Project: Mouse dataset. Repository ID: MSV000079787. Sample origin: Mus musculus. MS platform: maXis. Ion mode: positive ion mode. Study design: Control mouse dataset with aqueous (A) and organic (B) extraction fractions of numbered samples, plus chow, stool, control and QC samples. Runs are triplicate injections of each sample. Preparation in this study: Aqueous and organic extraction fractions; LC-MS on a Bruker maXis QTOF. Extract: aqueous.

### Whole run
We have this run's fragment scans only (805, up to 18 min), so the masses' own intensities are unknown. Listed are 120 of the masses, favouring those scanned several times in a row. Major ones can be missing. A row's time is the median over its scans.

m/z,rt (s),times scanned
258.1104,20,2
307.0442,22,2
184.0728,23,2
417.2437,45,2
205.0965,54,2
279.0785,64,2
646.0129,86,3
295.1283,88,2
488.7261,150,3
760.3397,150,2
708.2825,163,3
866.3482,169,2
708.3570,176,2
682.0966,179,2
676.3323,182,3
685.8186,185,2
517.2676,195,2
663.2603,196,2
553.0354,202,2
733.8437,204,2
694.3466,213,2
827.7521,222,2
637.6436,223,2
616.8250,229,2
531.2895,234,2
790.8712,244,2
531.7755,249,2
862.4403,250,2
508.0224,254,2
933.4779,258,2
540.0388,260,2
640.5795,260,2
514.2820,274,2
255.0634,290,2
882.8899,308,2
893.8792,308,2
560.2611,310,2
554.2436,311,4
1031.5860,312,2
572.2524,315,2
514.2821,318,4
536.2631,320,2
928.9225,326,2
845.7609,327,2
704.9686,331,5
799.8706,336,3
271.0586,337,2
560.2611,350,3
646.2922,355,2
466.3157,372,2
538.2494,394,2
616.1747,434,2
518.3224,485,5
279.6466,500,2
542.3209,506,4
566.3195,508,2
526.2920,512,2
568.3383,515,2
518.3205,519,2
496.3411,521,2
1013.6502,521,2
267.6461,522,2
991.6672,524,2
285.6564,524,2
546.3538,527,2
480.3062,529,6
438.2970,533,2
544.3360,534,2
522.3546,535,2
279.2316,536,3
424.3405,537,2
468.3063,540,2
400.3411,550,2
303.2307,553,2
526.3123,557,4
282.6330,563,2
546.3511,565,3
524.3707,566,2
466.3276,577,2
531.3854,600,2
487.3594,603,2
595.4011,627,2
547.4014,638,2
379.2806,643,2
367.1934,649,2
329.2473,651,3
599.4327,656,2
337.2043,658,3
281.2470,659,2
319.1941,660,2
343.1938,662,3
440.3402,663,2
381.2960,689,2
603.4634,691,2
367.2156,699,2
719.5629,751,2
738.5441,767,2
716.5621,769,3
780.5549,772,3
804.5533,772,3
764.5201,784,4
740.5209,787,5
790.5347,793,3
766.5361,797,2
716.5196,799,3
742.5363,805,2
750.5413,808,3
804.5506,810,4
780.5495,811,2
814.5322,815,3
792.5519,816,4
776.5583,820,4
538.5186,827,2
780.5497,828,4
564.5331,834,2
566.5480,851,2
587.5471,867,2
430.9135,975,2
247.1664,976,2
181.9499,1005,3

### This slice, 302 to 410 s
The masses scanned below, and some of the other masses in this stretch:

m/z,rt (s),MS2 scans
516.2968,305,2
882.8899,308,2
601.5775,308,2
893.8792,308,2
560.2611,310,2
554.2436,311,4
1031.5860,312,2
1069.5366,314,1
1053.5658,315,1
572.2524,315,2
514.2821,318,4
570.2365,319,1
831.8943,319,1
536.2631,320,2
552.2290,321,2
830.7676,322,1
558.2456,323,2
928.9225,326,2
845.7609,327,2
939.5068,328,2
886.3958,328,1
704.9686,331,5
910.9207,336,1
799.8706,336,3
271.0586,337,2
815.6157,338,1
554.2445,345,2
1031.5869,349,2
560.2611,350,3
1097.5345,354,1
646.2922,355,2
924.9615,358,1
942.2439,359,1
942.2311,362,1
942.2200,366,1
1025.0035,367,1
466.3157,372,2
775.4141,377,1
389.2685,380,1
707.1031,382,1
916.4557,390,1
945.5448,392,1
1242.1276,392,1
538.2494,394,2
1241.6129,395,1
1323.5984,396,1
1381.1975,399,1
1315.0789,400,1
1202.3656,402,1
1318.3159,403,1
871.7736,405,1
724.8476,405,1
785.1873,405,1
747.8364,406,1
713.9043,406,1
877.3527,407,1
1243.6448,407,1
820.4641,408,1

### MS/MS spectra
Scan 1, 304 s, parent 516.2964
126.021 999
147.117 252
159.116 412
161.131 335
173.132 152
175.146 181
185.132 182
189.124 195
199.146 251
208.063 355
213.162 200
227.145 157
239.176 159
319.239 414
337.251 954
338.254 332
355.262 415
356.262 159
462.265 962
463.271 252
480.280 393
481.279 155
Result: Ion C26H46NO7S+, likely [M+H]+ of C26H45NO7S; structure open. Class: Steroids and steroid derivatives.
Peak formulas, by exact mass:
  m/z 126.021 C2H8NO3S+
  m/z 147.117 C11H15+
  m/z 159.116 C12H15+
  m/z 161.131 C12H17+
  m/z 173.132 C13H17+
  m/z 185.132 C14H17+
  m/z 199.146 C15H19+
  m/z 208.063 C7H14NO4S+
  m/z 213.162 C16H21+
  m/z 227.145 C13H23OS+
  m/z 319.239 C24H31+
  m/z 337.251 C24H33O+
  m/z 356.262 C20H38NO2S+
  m/z 462.265 C26H40NO4S+

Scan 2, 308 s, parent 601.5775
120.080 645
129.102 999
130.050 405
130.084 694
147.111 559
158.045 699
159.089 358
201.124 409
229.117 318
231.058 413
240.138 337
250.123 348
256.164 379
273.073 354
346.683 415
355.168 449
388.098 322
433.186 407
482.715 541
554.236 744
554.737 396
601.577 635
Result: Low-mass fragments fit 147.111 C6H15N2O2+, 130.050 C5H8NO3+, 120.080 C8H10N+.

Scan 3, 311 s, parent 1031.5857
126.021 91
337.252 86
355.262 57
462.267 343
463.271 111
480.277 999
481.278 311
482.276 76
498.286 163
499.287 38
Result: The ion is C52H91N2O14S2+. Class: Steroids and steroid derivatives.
Peak formulas, by exact mass:
  m/z 126.021 C2H8NO3S+

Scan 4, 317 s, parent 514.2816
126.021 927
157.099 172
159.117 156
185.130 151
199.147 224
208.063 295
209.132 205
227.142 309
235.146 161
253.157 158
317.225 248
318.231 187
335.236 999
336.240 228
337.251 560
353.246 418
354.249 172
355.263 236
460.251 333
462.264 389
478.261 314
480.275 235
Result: Ion C26H44NO7S+, likely [M+H]+ of C26H43NO7S; structure open. Class: Steroids and steroid derivatives.
Peak formulas, by exact mass:
  m/z 126.021 C2H8NO3S+
  m/z 157.099 C12H13+
  m/z 159.117 C12H15+
  m/z 199.147 C15H19+
  m/z 208.063 C7H14NO4S+
  m/z 209.132 C16H17+
  m/z 227.142 C16H19O+
  m/z 235.146 C18H19+
  m/z 253.157 C18H21O+
  m/z 317.225 C24H29+
  m/z 318.231 C24H30+•
  m/z 337.251 C24H33O+
  m/z 460.251 C26H38NO4S+
  m/z 478.261 C26H40NO5S+
Candidates for C26H43NO7S [M+H]+, with the chance of each:
  7-oxo-taurodeoxycholate, CC(CCC(=O)NCCS(=O)(=O)O)C1CCC2C3C(=O)CC4CC(O)CCC4(C)C3CC(O)C12C 0.11
  CC(CCC(=O)NCCS(=O)(=O)O)C1CCC2C3C(=O)C(O)C4CC(O)CCC4(C)C3CCC12C (in silico) 0.06
  not listed 0.83

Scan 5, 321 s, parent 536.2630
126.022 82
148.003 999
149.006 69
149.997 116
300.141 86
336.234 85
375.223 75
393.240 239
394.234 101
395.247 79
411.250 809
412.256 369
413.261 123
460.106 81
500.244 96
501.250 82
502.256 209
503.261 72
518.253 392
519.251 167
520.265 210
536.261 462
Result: Appears at about the same time as scan 4, and together they fit one molecule, C26H43NO7S, as [M+H]+ there and [M+Na]+ here. Level 3: C26H43NO7S | [M+Na]+ | CC(CCC(=O)NCCS(=O)(=O)O)C1CCC2C3C(O)CC4CC(=O)CCC4(C)C3CC(O)C12C or isomer.
Peak formulas, by exact mass:
  m/z 126.022 C2H8NO3S+
  m/z 148.003 C2H7NNaO3S+
  m/z 149.997 C5H5NNaOS+
  m/z 518.253 C26H41NNaO6S+
  m/z 536.261 C26H43NNaO7S+ (precursor)

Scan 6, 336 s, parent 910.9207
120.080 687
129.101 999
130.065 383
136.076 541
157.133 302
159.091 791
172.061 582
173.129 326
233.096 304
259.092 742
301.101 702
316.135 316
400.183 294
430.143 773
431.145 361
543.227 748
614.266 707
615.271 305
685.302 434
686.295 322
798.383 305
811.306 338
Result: Low-mass fragments fit 136.076 C8H10NO+, 130.065 C9H8N+, 120.080 C8H10N+.

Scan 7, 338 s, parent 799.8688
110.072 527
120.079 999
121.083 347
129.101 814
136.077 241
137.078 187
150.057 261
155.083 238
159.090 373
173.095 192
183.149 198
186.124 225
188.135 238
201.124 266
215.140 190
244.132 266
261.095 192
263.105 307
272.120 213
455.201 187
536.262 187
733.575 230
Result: Unknown.

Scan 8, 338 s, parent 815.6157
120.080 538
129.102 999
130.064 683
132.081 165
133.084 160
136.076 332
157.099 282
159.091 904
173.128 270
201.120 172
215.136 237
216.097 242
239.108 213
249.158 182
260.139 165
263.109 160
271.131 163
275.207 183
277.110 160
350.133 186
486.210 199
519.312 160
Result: Low-mass fragments fit 132.081 C9H10N+, 130.064 C9H8N+, 120.080 C8H10N+.

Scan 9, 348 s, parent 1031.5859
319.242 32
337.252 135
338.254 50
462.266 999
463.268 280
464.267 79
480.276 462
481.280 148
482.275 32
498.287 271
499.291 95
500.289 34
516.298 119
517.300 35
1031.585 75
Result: The ion is C52H91N2O14S2+. Class: Steroids and steroid derivatives.
Peak formulas, by exact mass:
  m/z 464.267 C22H42NO7S+
  m/z 1031.585 C52H91N2O14S2+ (precursor)

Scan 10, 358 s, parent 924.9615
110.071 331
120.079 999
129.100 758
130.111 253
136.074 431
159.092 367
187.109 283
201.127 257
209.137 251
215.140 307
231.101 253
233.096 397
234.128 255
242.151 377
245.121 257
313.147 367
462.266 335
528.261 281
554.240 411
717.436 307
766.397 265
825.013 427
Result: Low-mass fragments fit 120.079 C8H10N+.

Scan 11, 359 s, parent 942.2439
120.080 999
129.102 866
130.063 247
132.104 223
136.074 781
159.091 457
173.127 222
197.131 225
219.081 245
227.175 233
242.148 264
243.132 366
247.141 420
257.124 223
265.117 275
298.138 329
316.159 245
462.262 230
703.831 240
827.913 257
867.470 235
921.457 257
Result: Low-mass fragments fit 159.091 C10H11N2+, 120.080 C8H10N+.

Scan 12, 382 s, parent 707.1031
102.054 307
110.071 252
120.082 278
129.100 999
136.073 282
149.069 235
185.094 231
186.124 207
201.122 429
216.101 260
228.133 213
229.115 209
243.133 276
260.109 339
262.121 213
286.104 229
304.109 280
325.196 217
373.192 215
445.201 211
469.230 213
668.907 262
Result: Low-mass fragments fit 102.054 C4H8NO2+.

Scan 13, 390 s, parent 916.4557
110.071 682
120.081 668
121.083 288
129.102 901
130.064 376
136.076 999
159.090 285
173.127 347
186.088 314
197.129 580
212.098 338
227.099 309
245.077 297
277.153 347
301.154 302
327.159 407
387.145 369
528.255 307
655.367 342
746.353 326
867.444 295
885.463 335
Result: Low-mass fragments fit 159.090 C10H11N2+, 136.076 C8H10NO+, 130.064 C9H8N+, 120.081 C8H10N+.

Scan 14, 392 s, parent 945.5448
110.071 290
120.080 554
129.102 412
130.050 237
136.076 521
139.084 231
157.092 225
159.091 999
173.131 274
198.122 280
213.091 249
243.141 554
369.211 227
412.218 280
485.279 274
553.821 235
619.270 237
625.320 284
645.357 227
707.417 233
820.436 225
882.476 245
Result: Low-mass fragments fit 173.131 C13H17+, 136.076 C8H10NO+, 120.080 C8H10N+.

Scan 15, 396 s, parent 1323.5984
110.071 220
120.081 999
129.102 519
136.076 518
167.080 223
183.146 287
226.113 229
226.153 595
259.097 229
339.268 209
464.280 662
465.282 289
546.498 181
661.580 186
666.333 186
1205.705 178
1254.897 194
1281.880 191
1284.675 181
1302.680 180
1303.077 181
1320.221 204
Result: Low-mass fragments fit 136.076 C8H10NO+, 120.081 C8H10N+.

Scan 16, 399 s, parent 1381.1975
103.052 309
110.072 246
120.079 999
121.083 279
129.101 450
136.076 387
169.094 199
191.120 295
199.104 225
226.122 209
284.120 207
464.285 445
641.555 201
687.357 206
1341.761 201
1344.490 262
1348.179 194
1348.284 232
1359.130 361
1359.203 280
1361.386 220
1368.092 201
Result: Low-mass fragments fit 136.076 C8H10NO+.

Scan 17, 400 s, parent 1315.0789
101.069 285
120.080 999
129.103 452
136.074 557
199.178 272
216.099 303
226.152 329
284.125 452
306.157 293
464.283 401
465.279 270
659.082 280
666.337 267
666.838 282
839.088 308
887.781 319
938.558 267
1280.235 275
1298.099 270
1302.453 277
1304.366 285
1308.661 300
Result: Low-mass fragments fit 120.080 C8H10N+, 101.069 C4H9N2O+.

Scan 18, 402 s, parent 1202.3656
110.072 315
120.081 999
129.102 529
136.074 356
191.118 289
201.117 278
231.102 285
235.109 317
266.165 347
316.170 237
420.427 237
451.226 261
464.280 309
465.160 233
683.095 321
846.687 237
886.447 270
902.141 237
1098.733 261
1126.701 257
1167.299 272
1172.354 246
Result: Neutral losses: CH2O to 1172.354. Low-mass fragments fit 120.081 C8H10N+.

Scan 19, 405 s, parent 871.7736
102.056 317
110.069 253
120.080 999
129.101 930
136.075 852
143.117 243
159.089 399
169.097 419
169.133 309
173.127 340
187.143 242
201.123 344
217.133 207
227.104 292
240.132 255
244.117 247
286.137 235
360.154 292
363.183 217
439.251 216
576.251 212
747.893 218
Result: Low-mass fragments fit 169.133 C9H17N2O+, 120.080 C8H10N+.

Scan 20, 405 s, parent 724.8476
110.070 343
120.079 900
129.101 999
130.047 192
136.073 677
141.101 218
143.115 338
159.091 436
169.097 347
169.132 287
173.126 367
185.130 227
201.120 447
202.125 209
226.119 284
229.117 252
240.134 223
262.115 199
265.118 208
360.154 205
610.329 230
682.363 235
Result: Low-mass fragments fit 159.091 C10H11N2+.

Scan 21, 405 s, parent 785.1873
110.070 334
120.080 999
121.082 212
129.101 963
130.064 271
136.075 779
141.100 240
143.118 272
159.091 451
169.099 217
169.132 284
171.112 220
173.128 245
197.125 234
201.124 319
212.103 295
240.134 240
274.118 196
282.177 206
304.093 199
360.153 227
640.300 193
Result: Low-mass fragments fit 159.091 C10H11N2+, 143.118 C7H15N2O+, 136.075 C8H10NO+, 120.080 C8H10N+.

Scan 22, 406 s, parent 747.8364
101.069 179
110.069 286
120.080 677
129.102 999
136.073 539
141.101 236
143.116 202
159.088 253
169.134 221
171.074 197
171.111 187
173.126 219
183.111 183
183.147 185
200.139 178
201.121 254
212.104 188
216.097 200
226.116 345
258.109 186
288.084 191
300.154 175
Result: Low-mass fragments fit 169.134 C9H17N2O+, 120.080 C8H10N+.

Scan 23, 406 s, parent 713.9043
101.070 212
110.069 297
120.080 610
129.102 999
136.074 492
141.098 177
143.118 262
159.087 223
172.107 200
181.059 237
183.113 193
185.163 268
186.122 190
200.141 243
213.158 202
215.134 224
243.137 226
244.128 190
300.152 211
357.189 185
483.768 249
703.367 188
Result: Low-mass fragments fit 143.118 C7H15N2O+, 120.080 C8H10N+, 101.070 C4H9N2O+.

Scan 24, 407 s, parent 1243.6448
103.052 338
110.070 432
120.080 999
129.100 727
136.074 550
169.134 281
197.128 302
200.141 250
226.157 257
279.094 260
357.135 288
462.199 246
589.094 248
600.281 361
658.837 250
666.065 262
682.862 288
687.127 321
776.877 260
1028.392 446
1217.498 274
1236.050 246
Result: Low-mass fragments fit 120.080 C8H10N+.

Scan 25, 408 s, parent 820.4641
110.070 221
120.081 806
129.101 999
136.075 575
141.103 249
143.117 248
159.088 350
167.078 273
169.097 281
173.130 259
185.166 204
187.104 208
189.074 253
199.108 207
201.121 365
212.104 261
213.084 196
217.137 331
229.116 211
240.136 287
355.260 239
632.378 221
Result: Low-mass fragments fit 120.081 C8H10N+, 110.070 C5H8N3+.

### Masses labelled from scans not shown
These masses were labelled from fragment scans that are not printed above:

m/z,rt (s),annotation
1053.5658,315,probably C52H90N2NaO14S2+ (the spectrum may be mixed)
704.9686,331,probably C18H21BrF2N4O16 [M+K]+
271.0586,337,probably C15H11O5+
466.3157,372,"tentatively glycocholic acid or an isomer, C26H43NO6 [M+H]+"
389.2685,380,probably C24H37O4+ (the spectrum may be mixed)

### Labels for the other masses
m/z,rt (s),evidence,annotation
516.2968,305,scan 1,probably C26H45NO7S [M+H]+
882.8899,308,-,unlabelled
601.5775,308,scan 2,unlabelled
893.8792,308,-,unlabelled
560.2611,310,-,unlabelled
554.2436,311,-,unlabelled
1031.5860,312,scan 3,C52H91N2O14S2+
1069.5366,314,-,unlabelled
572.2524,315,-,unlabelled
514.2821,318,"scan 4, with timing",probably [M+H]+ of the molecule that gives 536.2631 (C26H43NO7S)
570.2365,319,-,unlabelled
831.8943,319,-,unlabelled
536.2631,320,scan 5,"tentatively CC(CCC(=O)NCCS(=O)(=O)O)C1CCC2C3C(O)CC4CC(=O)CCC4(C)C3CC(O)C12C or an isomer, C26H43NO7S [M+Na]+"
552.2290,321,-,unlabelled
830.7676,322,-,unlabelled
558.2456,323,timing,probably [M+2Na-H]+ of the molecule that gives 536.2631 (C26H43NO7S)
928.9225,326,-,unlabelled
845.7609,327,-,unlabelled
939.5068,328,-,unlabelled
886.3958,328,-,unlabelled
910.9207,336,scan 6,unlabelled
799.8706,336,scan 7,unlabelled
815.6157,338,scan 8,unlabelled
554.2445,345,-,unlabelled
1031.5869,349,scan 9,C52H91N2O14S2+
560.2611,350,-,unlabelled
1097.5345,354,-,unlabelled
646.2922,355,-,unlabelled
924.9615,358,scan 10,unlabelled
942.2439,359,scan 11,unlabelled
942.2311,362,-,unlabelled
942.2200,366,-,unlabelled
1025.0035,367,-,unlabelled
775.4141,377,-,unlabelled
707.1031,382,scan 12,unlabelled
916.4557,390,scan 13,unlabelled
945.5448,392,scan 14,unlabelled
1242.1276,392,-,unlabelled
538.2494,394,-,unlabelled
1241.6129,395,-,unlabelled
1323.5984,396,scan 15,unlabelled
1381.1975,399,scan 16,unlabelled
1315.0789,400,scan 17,unlabelled
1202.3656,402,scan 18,unlabelled
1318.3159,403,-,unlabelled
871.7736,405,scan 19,unlabelled
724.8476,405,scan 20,unlabelled
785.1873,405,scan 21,unlabelled
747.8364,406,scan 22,unlabelled
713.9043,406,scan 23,unlabelled
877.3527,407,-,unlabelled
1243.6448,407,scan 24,unlabelled
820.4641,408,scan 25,unlabelled

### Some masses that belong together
- At 320 s, 3 masses probably come from one molecule, tentatively CC(CCC(=O)NCCS(=O)(=O)O)C1CCC2C3C(O)CC4CC(=O)CCC4(C)C3CC(O)C12C or an isomer (C26H43NO7S): 536.2631 [M+Na]+, 514.2821 [M+H]+ and 558.2456 [M+2Na-H]+.